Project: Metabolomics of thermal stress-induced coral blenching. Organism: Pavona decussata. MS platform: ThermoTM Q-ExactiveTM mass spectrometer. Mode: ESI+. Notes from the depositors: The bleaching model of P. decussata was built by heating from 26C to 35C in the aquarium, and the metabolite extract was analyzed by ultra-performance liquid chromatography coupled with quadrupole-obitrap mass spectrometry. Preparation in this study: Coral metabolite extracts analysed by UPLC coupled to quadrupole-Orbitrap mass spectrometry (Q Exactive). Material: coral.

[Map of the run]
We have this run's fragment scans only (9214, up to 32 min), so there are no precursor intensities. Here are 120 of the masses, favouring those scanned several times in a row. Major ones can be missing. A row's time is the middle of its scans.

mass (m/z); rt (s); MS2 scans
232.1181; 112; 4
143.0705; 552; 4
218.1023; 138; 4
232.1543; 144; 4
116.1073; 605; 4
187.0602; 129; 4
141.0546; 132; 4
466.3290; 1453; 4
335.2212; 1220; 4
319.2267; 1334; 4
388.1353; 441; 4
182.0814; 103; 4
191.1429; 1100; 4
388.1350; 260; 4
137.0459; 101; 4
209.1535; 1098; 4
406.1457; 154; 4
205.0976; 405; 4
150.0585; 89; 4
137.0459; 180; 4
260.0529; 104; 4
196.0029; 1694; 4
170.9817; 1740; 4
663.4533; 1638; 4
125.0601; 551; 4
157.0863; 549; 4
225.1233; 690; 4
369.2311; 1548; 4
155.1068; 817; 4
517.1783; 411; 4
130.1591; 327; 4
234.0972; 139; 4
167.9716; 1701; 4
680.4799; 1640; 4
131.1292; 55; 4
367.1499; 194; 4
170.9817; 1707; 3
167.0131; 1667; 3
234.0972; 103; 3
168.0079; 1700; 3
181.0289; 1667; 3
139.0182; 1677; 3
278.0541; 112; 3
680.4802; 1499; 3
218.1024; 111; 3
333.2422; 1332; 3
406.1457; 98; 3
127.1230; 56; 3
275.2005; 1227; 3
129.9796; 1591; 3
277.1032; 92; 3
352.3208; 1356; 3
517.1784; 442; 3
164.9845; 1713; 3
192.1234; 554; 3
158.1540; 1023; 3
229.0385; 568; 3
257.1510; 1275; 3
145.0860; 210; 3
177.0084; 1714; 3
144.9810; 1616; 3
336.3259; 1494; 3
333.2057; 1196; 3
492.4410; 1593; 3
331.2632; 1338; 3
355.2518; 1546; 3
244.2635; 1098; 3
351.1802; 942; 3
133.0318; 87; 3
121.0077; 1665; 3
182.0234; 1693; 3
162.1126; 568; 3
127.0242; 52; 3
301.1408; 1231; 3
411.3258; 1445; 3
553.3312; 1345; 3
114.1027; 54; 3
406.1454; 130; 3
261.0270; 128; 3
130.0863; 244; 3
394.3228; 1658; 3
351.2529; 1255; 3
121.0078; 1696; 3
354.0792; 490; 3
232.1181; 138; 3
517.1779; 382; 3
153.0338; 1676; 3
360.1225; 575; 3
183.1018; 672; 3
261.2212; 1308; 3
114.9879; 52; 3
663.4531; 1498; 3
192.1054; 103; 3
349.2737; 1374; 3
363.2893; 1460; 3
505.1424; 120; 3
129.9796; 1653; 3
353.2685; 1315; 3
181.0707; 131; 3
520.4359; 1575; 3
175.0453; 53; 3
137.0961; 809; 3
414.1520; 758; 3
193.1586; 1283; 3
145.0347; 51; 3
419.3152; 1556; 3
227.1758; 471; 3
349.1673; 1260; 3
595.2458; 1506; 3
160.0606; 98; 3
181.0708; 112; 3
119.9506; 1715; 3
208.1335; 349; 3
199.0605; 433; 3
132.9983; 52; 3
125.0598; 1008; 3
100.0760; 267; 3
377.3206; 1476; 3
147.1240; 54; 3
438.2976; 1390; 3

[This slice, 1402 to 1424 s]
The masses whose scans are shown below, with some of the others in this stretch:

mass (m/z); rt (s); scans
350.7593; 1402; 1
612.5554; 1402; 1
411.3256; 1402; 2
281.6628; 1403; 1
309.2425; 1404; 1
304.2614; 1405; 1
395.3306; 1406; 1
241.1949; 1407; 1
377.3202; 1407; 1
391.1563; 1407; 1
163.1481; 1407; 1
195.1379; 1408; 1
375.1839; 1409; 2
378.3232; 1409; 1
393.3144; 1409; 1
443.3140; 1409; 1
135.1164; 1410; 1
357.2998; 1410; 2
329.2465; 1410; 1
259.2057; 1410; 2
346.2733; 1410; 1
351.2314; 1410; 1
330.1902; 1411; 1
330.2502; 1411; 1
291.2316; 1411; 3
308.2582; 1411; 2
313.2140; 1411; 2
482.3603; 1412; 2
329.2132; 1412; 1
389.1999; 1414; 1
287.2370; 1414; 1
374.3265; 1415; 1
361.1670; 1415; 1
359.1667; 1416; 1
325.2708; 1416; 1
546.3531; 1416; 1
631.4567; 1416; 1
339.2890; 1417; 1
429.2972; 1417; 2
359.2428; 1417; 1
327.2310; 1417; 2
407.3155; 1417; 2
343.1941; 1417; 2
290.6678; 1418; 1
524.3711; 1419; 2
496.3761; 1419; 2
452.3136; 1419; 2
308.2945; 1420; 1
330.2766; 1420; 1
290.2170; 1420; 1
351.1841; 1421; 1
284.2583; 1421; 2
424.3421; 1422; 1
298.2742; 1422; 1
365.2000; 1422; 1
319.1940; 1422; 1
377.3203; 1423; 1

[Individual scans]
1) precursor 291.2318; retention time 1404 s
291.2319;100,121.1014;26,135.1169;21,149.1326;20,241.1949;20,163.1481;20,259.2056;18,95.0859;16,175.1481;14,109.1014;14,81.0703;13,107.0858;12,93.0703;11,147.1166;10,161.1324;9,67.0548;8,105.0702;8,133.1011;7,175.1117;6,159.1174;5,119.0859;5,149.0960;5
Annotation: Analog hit: FA 18:3;O | [M+H-H2O]+ | delta +14.0157 | +CH2. That gives C19H31O2+. Likely change: one more CH2 (methylated form or homolog). The link is tentative.
Peak assignments: 291.2319: C19H31O2+ precursor; 259.2056: C18H27O+; 241.1949: C18H25+; 175.1481: C13H19+; 175.1117: C12H15O+; 163.1481: C12H19+; 161.1324: C12H17+; 159.1174: C12H15+; 149.1326: C11H17+; 149.0960: C10H13O+; 147.1166: C11H15+; 135.1169: C10H15+; 133.1011: C10H13+; 121.1014: C9H13+; 119.0859: C9H11+; 109.1014: C8H13+; 107.0858: C8H11+; 105.0702: C8H9+; 95.0859: C7H11+; 93.0703: C7H9+; 81.0703: C6H9+

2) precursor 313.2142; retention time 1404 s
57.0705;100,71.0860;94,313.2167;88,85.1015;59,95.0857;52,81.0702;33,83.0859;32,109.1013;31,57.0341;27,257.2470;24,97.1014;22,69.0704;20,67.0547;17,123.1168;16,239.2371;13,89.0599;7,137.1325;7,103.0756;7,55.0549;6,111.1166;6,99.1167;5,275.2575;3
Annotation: Composition C19H30NaO2+; not identified further. This ion alone may not settle the call.
Peak assignments: 313.2167: C19H30NaO2+ precursor; 137.1325: C10H17+; 123.1168: C9H15+; 111.1166: C8H15+; 109.1013: C8H13+; 103.0756: C5H11O2+; 99.1167: C7H15+; 97.1014: C7H13+; 95.0857: C7H11+; 85.1015: C6H13+; 83.0859: C6H11+; 81.0702: C6H9+; 71.0860: C5H11+; 69.0704: C5H9+; 67.0547: C5H7+; 57.0705: C4H9+; 57.0341: C3H5O+; 55.0549: C4H7+

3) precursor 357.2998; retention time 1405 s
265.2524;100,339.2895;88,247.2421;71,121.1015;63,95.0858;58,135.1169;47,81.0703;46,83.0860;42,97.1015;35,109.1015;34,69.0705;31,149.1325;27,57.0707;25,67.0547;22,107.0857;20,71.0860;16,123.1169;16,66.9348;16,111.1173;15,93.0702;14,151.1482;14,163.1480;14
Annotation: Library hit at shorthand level: MG 18:1 | C21H40O4 | [M+H]+.
Peak assignments: 339.2895: C21H39O3+; 265.2524: C18H33O+; 247.2421: C18H31+; 163.1480: C12H19+; 151.1482: C11H19+; 149.1325: C11H17+; 135.1169: C10H15+; 123.1169: C9H15+; 121.1015: C9H13+; 111.1173: C8H15+; 109.1015: C8H13+; 107.0857: C8H11+; 97.1015: C7H13+; 95.0858: C7H11+; 93.0702: C7H9+; 83.0860: C6H11+; 81.0703: C6H9+; 71.0860: C5H11+; 69.0705: C5H9+; 67.0547: C5H7+; 57.0707: C4H9+

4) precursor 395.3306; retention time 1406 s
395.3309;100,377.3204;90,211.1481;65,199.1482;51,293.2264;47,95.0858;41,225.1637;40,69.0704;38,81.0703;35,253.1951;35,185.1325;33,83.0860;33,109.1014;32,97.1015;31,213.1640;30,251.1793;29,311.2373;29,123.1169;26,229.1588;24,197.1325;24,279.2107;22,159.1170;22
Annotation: Composition C28H43O+; not identified further. Class: Steroids and steroid derivatives.
Peak assignments: 395.3309: C28H43O+ precursor; 377.3204: C28H41+; 311.2373: C22H31O+; 293.2264: C22H29+; 279.2107: C21H27+; 253.1951: C19H25+; 251.1793: C19H23+; 229.1588: C16H21O+; 225.1637: C17H21+; 213.1640: C16H21+; 211.1481: C16H19+; 199.1482: C15H19+; 197.1325: C15H17+; 185.1325: C14H17+; 159.1170: C12H15+; 123.1169: C9H15+; 109.1014: C8H13+; 97.1015: C7H13+; 95.0858: C7H11+; 83.0860: C6H11+; 81.0703: C6H9+; 69.0704: C5H9+

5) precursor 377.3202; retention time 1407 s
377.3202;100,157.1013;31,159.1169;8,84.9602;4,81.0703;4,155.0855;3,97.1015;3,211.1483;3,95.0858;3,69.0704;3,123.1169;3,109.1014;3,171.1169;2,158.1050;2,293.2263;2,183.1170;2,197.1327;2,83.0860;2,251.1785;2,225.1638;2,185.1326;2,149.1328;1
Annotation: Composition C28H41+; not identified further.
Peak assignments: 377.3202: C28H41+ precursor; 293.2263: C22H29+; 225.1638: C17H21+; 211.1483: C16H19+; 197.1327: C15H17+; 185.1326: C14H17+; 183.1170: C14H15+; 171.1169: C13H15+; 159.1169: C12H15+; 157.1013: C12H13+; 155.0855: C12H11+; 149.1328: C11H17+; 123.1169: C9H15+; 109.1014: C8H13+; 97.1015: C7H13+; 95.0858: C7H11+; 83.0860: C6H11+; 81.0703: C6H9+; 69.0704: C5H9+

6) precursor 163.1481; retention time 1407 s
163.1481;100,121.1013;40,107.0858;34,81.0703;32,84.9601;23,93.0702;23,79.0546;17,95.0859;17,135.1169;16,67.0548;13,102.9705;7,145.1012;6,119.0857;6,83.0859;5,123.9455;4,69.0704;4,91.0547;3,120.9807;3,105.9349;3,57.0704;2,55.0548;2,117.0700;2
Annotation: Composition C12H19+; not identified further.
Peak assignments: 163.1481: C12H19+ precursor; 135.1169: C10H15+; 121.1013: C9H13+; 119.0857: C9H11+; 107.0858: C8H11+; 95.0859: C7H11+; 93.0702: C7H9+; 91.0547: C7H7+; 83.0859: C6H11+; 81.0703: C6H9+; 79.0546: C6H7+; 69.0704: C5H9+; 67.0548: C5H7+; 57.0704: C4H9+; 55.0548: C4H7+

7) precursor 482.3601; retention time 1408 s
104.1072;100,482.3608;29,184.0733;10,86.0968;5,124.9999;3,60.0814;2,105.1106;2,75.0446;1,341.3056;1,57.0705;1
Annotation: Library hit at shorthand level: LPC O-16:0 | C24H52NO6P | [M+H]+.
Peak assignments: 482.3608: C24H53NO6P+ precursor; 184.0733: C5H15NO4P+; 124.9999: C2H6O4P+; 104.1072: C5H14NO+; 86.0968: C5H12N+; 75.0446: C3H7O2+; 60.0814: C3H10N+; 57.0705: C4H9+

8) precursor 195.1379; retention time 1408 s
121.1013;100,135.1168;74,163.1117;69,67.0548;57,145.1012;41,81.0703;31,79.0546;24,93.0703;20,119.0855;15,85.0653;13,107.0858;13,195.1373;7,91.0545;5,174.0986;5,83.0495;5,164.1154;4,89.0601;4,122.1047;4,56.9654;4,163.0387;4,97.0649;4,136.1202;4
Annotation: Composition C12H19O2+; not identified further. Possibly formed in the source.
Peak assignments: 195.1373: C12H19O2+ precursor; 163.1117: C11H15O+; 145.1012: C11H13+; 135.1168: C10H15+; 121.1013: C9H13+; 119.0855: C9H11+; 107.0858: C8H11+; 97.0649: C6H9O+; 93.0703: C7H9+; 91.0545: C7H7+; 85.0653: C5H9O+; 83.0495: C5H7O+; 81.0703: C6H9+; 79.0546: C6H7+; 67.0548: C5H7+

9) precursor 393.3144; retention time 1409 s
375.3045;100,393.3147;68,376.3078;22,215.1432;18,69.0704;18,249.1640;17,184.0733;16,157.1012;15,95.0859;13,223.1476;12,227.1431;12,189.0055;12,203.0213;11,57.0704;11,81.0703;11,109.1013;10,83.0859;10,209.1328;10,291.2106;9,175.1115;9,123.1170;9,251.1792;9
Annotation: Composition C28H41O+; not identified further.
Peak assignments: 393.3147: C28H41O+ precursor; 375.3045: C28H39+; 291.2106: C22H27+; 251.1792: C19H23+; 249.1640: C19H21+; 227.1431: C16H19O+; 223.1476: C17H19+; 215.1432: C15H19O+; 209.1328: C16H17+; 175.1115: C12H15O+; 157.1012: C12H13+; 123.1170: C9H15+; 109.1013: C8H13+; 95.0859: C7H11+; 83.0859: C6H11+; 81.0703: C6H9+; 69.0704: C5H9+; 57.0704: C4H9+

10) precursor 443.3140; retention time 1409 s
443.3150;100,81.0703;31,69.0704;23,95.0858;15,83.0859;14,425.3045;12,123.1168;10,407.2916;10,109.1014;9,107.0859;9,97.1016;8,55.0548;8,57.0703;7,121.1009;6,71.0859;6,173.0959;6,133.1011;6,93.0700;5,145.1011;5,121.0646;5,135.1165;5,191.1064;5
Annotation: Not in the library, but it fragments like Ergosterol peroxide (CC(C)C(C)C=CC(C)C1CCC2C1(C)CCC1C23C=CC2(CC(O)CCC12C)OO3) offset by +13.9793 = +O -H2. So [M+H]+ of C28H42O4. Most simply CH2 oxidized to a carbonyl, position undetermined. The formula is firmer than the structure.
Peak assignments: 443.3150: C28H43O4+ precursor; 425.3045: C28H41O3+; 191.1064: C12H15O2+; 173.0959: C12H13O+; 145.1011: C11H13+; 135.1165: C10H15+; 133.1011: C10H13+; 123.1168: C9H15+; 121.1009: C9H13+; 121.0646: C8H9O+; 109.1014: C8H13+; 107.0859: C8H11+; 97.1016: C7H13+; 95.0858: C7H11+; 93.0700: C7H9+; 83.0859: C6H11+; 81.0703: C6H9+; 69.0704: C5H9+; 57.0703: C4H9+; 55.0548: C4H7+

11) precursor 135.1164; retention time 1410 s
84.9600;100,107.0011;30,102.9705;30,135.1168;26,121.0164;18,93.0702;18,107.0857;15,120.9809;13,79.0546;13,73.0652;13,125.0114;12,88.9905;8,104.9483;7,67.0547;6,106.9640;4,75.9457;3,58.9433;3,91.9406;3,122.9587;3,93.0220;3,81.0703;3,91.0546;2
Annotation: Composition C10H15+; not identified further. Possibly formed in the source. Some main peaks are unassigned, so the spectrum may be mixed.

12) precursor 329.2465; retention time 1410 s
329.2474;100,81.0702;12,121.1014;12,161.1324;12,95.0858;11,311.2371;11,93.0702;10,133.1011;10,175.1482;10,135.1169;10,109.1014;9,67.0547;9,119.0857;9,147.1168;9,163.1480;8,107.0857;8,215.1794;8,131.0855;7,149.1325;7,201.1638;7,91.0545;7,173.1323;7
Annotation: Composition C22H33O2+; not identified further.
Peak assignments: 329.2474: C22H33O2+ precursor; 311.2371: C22H31O+; 215.1794: C16H23+; 201.1638: C15H21+; 175.1482: C13H19+; 173.1323: C13H17+; 163.1480: C12H19+; 161.1324: C12H17+; 149.1325: C11H17+; 147.1168: C11H15+; 135.1169: C10H15+; 133.1011: C10H13+; 131.0855: C10H11+; 121.1014: C9H13+; 119.0857: C9H11+; 109.1014: C8H13+; 107.0857: C8H11+; 95.0858: C7H11+; 93.0702: C7H9+; 91.0545: C7H7+; 81.0702: C6H9+; 67.0547: C5H7+

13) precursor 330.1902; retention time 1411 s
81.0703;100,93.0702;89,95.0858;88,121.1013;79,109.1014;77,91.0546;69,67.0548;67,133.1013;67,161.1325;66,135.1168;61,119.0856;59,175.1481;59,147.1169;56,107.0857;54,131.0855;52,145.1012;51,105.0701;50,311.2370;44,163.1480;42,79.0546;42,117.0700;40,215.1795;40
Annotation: Fragments with one fitting formula: 163.1480 C12H19+, 161.1325 C12H17+, 147.1169 C11H15+, 145.1012 C11H13+, 135.1168 C10H15+, 133.1013 C10H13+, 131.0855 C10H11+, 121.1013 C9H13+, 119.0856 C9H11+, 117.0700 C9H9+, 109.1014 C8H13+, 107.0857 C8H11+, 105.0701 C8H9+, 95.0858 C7H11+, 93.0702 C7H9+, 91.0546 C7H7+, 81.0703 C6H9+, 79.0546 C6H7+, 67.0548 C5H7+. Formula candidates: C16H28NO6+ 0.47. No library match.

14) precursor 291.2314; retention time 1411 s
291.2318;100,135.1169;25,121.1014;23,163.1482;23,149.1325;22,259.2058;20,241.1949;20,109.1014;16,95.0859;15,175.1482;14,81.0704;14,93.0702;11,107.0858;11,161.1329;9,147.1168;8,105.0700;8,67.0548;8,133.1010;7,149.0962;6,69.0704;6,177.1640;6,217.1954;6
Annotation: Composition C19H31O2+; not identified further.
Peak assignments: 291.2318: C19H31O2+ precursor; 259.2058: C18H27O+; 241.1949: C18H25+; 217.1954: C16H25+; 177.1640: C13H21+; 175.1482: C13H19+; 163.1482: C12H19+; 161.1329: C12H17+; 149.1325: C11H17+; 149.0962: C10H13O+; 147.1168: C11H15+; 135.1169: C10H15+; 133.1010: C10H13+; 121.1014: C9H13+; 109.1014: C8H13+; 107.0858: C8H11+; 105.0700: C8H9+; 95.0859: C7H11+; 93.0702: C7H9+; 81.0704: C6H9+; 69.0704: C5H9+; 67.0548: C5H7+

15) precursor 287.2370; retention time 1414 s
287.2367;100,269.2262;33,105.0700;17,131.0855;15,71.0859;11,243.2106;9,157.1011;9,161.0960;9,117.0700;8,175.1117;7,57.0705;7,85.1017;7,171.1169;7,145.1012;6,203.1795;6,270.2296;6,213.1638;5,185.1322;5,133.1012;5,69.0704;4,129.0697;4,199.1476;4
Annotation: Composition C20H31O+; not identified further.
Peak assignments: 287.2367: C20H31O+ precursor; 269.2262: C20H29+; 243.2106: C18H27+; 213.1638: C16H21+; 203.1795: C15H23+; 199.1476: C15H19+; 185.1322: C14H17+; 175.1117: C12H15O+; 171.1169: C13H15+; 161.0960: C11H13O+; 157.1011: C12H13+; 145.1012: C11H13+; 133.1012: C10H13+; 131.0855: C10H11+; 129.0697: C10H9+; 117.0700: C9H9+; 105.0700: C8H9+; 85.1017: C6H13+; 71.0859: C5H11+; 69.0704: C5H9+; 57.0705: C4H9+

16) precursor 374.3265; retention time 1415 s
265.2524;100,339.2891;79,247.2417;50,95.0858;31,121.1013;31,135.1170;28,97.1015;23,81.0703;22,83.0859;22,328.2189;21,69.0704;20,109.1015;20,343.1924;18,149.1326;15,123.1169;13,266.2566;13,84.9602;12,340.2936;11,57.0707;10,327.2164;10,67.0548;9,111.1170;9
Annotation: Elutes with scan 3, and together they fit one molecule, C21H40O4, as [M+H]+ there and [M+NH4]+ here. C21H40O4, [M+NH4]+: MG 18:1 or an isomer (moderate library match).
Peak assignments: 339.2891: C21H39O3+; 265.2524: C18H33O+; 247.2417: C18H31+; 149.1326: C11H17+; 135.1170: C10H15+; 123.1169: C9H15+; 121.1013: C9H13+; 111.1170: C8H15+; 109.1015: C8H13+; 97.1015: C7H13+; 95.0858: C7H11+; 83.0859: C6H11+; 81.0703: C6H9+

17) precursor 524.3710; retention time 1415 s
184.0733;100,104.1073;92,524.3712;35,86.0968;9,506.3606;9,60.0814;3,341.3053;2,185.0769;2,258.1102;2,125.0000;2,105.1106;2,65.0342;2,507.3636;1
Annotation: lysophosphatidylcholine; LPC 18:0; C26H54NO7P; [M+H]+.
Peak assignments: 524.3712: C26H55NO7P+ precursor; 506.3606: C26H53NO6P+; 184.0733: C5H15NO4P+; 104.1073: C5H14NO+; 86.0968: C5H12N+

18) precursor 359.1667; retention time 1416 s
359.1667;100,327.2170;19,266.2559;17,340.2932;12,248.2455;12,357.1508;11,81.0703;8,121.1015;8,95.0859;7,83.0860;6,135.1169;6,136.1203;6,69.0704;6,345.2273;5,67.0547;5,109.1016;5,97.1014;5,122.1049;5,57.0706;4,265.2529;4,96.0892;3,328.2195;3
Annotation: Fragments with one fitting formula: 135.1169 C10H15+, 121.1015 C9H13+, 109.1016 C8H13+, 97.1014 C7H13+, 95.0859 C7H11+, 83.0860 C6H11+, 81.0703 C6H9+, 69.0704 C5H9+, 67.0547 C5H7+, 57.0706 C4H9+. No confident formula. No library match.

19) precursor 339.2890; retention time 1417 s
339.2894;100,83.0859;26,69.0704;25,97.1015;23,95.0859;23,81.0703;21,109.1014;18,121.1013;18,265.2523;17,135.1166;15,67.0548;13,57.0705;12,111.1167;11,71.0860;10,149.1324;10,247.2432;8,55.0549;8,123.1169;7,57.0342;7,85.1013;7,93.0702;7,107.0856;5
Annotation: Composition C21H39O3+; not identified further.
Peak assignments: 339.2894: C21H39O3+ precursor; 265.2523: C18H33O+; 247.2432: C18H31+; 149.1324: C11H17+; 135.1166: C10H15+; 123.1169: C9H15+; 121.1013: C9H13+; 111.1167: C8H15+; 109.1014: C8H13+; 107.0856: C8H11+; 97.1015: C7H13+; 95.0859: C7H11+; 93.0702: C7H9+; 85.1013: C6H13+; 83.0859: C6H11+; 81.0703: C6H9+; 71.0860: C5H11+; 69.0704: C5H9+; 67.0548: C5H7+; 57.0705: C4H9+; 57.0342: C3H5O+; 55.0549: C4H7+

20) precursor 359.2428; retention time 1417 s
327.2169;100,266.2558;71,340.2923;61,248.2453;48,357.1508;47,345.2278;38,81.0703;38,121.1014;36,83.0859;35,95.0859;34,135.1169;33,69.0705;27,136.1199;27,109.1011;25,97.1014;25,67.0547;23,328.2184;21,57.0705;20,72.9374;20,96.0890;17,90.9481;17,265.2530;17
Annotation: Ion formula probably C19H35O6+.

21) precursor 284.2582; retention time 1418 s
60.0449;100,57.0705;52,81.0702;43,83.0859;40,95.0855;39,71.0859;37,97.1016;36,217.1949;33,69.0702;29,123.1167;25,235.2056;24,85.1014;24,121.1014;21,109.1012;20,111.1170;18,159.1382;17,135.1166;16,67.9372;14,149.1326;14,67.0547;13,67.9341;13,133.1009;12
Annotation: Composition C17H34NO2+; not identified further.
Peak assignments: 235.2056: C16H27O+; 217.1949: C16H25+; 159.1382: C9H19O2+; 149.1326: C11H17+; 135.1166: C10H15+; 133.1009: C10H13+; 123.1167: C9H15+; 121.1014: C9H13+; 111.1170: C8H15+; 109.1012: C8H13+; 97.1016: C7H13+; 95.0855: C7H11+; 85.1014: C6H13+; 83.0859: C6H11+; 81.0702: C6H9+; 71.0859: C5H11+; 69.0702: C5H9+; 67.0547: C5H7+; 60.0449: C2H6NO+; 57.0705: C4H9+

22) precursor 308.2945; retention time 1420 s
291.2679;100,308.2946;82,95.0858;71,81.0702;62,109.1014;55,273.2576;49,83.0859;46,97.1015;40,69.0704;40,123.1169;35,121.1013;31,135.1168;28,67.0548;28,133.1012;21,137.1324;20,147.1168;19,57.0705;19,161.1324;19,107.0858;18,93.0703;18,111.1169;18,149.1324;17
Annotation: A weak lead: FA 20:2 amide, C20H37NO, [M+H]+.
Peak assignments: 308.2946: C20H38NO+ precursor; 291.2679: C20H35O+; 273.2576: C20H33+; 161.1324: C12H17+; 149.1324: C11H17+; 147.1168: C11H15+; 137.1324: C10H17+; 135.1168: C10H15+; 133.1012: C10H13+; 123.1169: C9H15+; 121.1013: C9H13+; 111.1169: C8H15+; 109.1014: C8H13+; 107.0858: C8H11+; 97.1015: C7H13+; 95.0858: C7H11+; 93.0703: C7H9+; 83.0859: C6H11+; 81.0702: C6H9+; 69.0704: C5H9+; 67.0548: C5H7+; 57.0705: C4H9+

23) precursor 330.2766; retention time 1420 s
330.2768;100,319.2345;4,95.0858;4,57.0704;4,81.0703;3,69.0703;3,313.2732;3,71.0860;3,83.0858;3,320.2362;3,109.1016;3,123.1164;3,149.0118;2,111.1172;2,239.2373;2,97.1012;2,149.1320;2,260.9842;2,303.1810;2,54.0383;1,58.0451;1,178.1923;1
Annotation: Elutes with scan 22, and the two masses fit one molecule, C20H37NO, as [M+H]+ there and [M+Na]+ here. That would make the ion C20H37NNaO+.
Peak assignments: 330.2768: C20H37NNaO+ precursor; 239.2373: C16H31O+; 149.1320: C11H17+; 123.1164: C9H15+; 111.1172: C8H15+; 109.1016: C8H13+; 97.1012: C7H13+; 95.0858: C7H11+; 83.0858: C6H11+; 81.0703: C6H9+; 71.0860: C5H11+; 69.0703: C5H9+; 57.0704: C4H9+

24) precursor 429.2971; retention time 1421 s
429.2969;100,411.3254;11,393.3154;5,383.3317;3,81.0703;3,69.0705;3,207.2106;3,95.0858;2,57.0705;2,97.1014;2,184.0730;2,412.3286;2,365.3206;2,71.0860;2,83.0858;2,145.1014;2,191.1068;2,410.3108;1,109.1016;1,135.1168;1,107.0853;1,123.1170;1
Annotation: Composition C25H42NaO4+; not identified further. This ion alone may not settle the call.
Peak assignments: 429.2969: C25H42NaO4+ precursor; 207.2106: C15H27+; 191.1068: C12H15O2+; 145.1014: C11H13+; 135.1168: C10H15+; 123.1170: C9H15+; 109.1016: C8H13+; 107.0853: C8H11+; 97.1014: C7H13+; 95.0858: C7H11+; 83.0858: C6H11+; 81.0703: C6H9+; 71.0860: C5H11+; 69.0705: C5H9+; 57.0705: C4H9+

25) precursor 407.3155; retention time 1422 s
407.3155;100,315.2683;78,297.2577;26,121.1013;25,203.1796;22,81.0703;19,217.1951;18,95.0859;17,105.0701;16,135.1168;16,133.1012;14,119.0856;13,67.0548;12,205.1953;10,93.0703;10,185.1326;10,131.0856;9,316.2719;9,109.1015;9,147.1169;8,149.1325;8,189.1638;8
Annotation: Composition C25H43O4+; not identified further.
Peak assignments: 407.3155: C25H43O4+ precursor; 315.2683: C22H35O+; 297.2577: C22H33+; 217.1951: C16H25+; 205.1953: C15H25+; 203.1796: C15H23+; 189.1638: C14H21+; 185.1326: C14H17+; 149.1325: C11H17+; 147.1169: C11H15+; 135.1168: C10H15+; 133.1012: C10H13+; 131.0856: C10H11+; 121.1013: C9H13+; 119.0856: C9H11+; 109.1015: C8H13+; 105.0701: C8H9+; 95.0859: C7H11+; 93.0703: C7H9+; 81.0703: C6H9+; 67.0548: C5H7+

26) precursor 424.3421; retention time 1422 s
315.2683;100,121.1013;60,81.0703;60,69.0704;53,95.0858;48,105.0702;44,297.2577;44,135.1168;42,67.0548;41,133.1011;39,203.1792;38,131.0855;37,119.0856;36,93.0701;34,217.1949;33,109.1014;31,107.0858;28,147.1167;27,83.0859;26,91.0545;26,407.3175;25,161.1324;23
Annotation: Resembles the [M+NH4]+ spectrum of MG 22:5 (m/z 422.3265); the precursor differs by +H2. That gives C25H42O4 ([M+NH4]+). The link is tentative.
Peak assignments: 315.2683: C22H35O+; 297.2577: C22H33+; 217.1949: C16H25+; 203.1792: C15H23+; 161.1324: C12H17+; 147.1167: C11H15+; 135.1168: C10H15+; 133.1011: C10H13+; 131.0855: C10H11+; 121.1013: C9H13+; 119.0856: C9H11+; 109.1014: C8H13+; 107.0858: C8H11+; 105.0702: C8H9+; 95.0858: C7H11+; 93.0701: C7H9+; 91.0545: C7H7+; 83.0859: C6H11+; 81.0703: C6H9+

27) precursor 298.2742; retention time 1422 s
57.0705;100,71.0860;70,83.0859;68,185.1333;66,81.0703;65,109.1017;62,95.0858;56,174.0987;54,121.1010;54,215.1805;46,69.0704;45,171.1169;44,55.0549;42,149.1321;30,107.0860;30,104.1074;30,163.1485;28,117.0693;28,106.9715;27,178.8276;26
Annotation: Composition C18H36NO2+; not identified further.
Peak assignments: 163.1485: C12H19+; 149.1321: C11H17+; 121.1010: C9H13+; 117.0693: C9H9+; 109.1017: C8H13+; 107.0860: C8H11+; 104.1074: C5H14NO+; 95.0858: C7H11+; 83.0859: C6H11+; 81.0703: C6H9+; 71.0860: C5H11+; 69.0704: C5H9+; 57.0705: C4H9+; 55.0549: C4H7+

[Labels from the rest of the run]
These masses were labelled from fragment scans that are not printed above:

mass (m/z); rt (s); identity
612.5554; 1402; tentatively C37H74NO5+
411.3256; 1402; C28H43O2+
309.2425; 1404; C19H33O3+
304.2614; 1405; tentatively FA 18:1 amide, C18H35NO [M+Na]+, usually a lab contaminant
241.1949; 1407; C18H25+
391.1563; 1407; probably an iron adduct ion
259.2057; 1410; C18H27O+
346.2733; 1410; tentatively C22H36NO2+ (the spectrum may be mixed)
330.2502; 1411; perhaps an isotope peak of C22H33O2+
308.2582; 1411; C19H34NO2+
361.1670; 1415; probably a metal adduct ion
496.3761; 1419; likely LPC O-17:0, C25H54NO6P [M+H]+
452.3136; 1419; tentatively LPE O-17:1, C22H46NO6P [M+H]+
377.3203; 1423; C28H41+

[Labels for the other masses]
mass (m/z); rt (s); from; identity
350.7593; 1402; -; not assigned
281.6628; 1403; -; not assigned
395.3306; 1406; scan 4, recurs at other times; C28H43O+ (perhaps background, or a peak's tail)
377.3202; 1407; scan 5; C28H41+
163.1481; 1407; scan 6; C12H19+
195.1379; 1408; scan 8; C12H19O2+
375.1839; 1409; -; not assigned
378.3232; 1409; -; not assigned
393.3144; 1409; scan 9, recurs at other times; C28H41O+ (perhaps background, or a peak's tail)
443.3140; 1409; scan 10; probably C28H42O4 [M+H]+
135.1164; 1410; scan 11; probably C10H15+ (the spectrum may be mixed)
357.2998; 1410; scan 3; putatively MG 18:1, C21H40O4 [M+H]+
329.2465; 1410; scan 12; C22H33O2+
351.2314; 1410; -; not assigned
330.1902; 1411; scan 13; not assigned
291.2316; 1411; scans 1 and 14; C19H31O2+
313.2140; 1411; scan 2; probably C19H30NaO2+
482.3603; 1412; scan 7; putatively LPC O-16:0, C24H52NO6P [M+H]+
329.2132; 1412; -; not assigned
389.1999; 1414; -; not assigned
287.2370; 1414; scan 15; C20H31O+
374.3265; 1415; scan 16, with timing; probably [M+NH4]+ of the molecule that gives 357.2998 (putatively MG 18:1)
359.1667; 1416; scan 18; not assigned
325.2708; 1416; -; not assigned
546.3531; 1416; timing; probably [M+Na]+ of the molecule that gives 524.3711 (LPC 18:0)
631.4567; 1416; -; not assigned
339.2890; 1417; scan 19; C21H39O3+
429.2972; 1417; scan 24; probably C25H42NaO4+
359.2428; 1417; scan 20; tentatively C19H35O6+
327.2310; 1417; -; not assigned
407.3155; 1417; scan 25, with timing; probably [M+H]+ of the molecule that gives 424.3421 (C25H42O4)
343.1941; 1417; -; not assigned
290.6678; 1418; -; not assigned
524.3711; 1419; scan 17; LPC 18:0, C26H54NO7P [M+H]+
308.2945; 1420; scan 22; tentatively FA 20:2 amide, C20H37NO [M+H]+
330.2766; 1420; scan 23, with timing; probably [M+Na]+ of the molecule that gives 308.2945 (tentatively FA 20:2 amide)
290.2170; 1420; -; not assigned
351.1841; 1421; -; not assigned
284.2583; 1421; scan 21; C17H34NO2+
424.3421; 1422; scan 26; probably C25H42O4 [M+NH4]+
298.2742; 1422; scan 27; C18H36NO2+
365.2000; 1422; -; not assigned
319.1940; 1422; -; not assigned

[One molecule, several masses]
- At 1410 s, 2 masses probably come from one molecule, putatively MG 18:1 (C21H40O4): 357.2998 [M+H]+ and 374.3265 [M+NH4]+.
- At 1419 s, 2 masses probably come from one molecule, LPC 18:0 (C26H54NO7P): 524.3711 [M+H]+ and 546.3531 [M+Na]+.
- At 1420 s, 2 masses probably come from one molecule, tentatively FA 20:2 amide (C20H37NO): 308.2945 [M+H]+ and 330.2766 [M+Na]+.
- At 1422 s, 2 masses probably come from one molecule, C25H42O4: 424.3421 [M+NH4]+ and 407.3155 [M+H]+.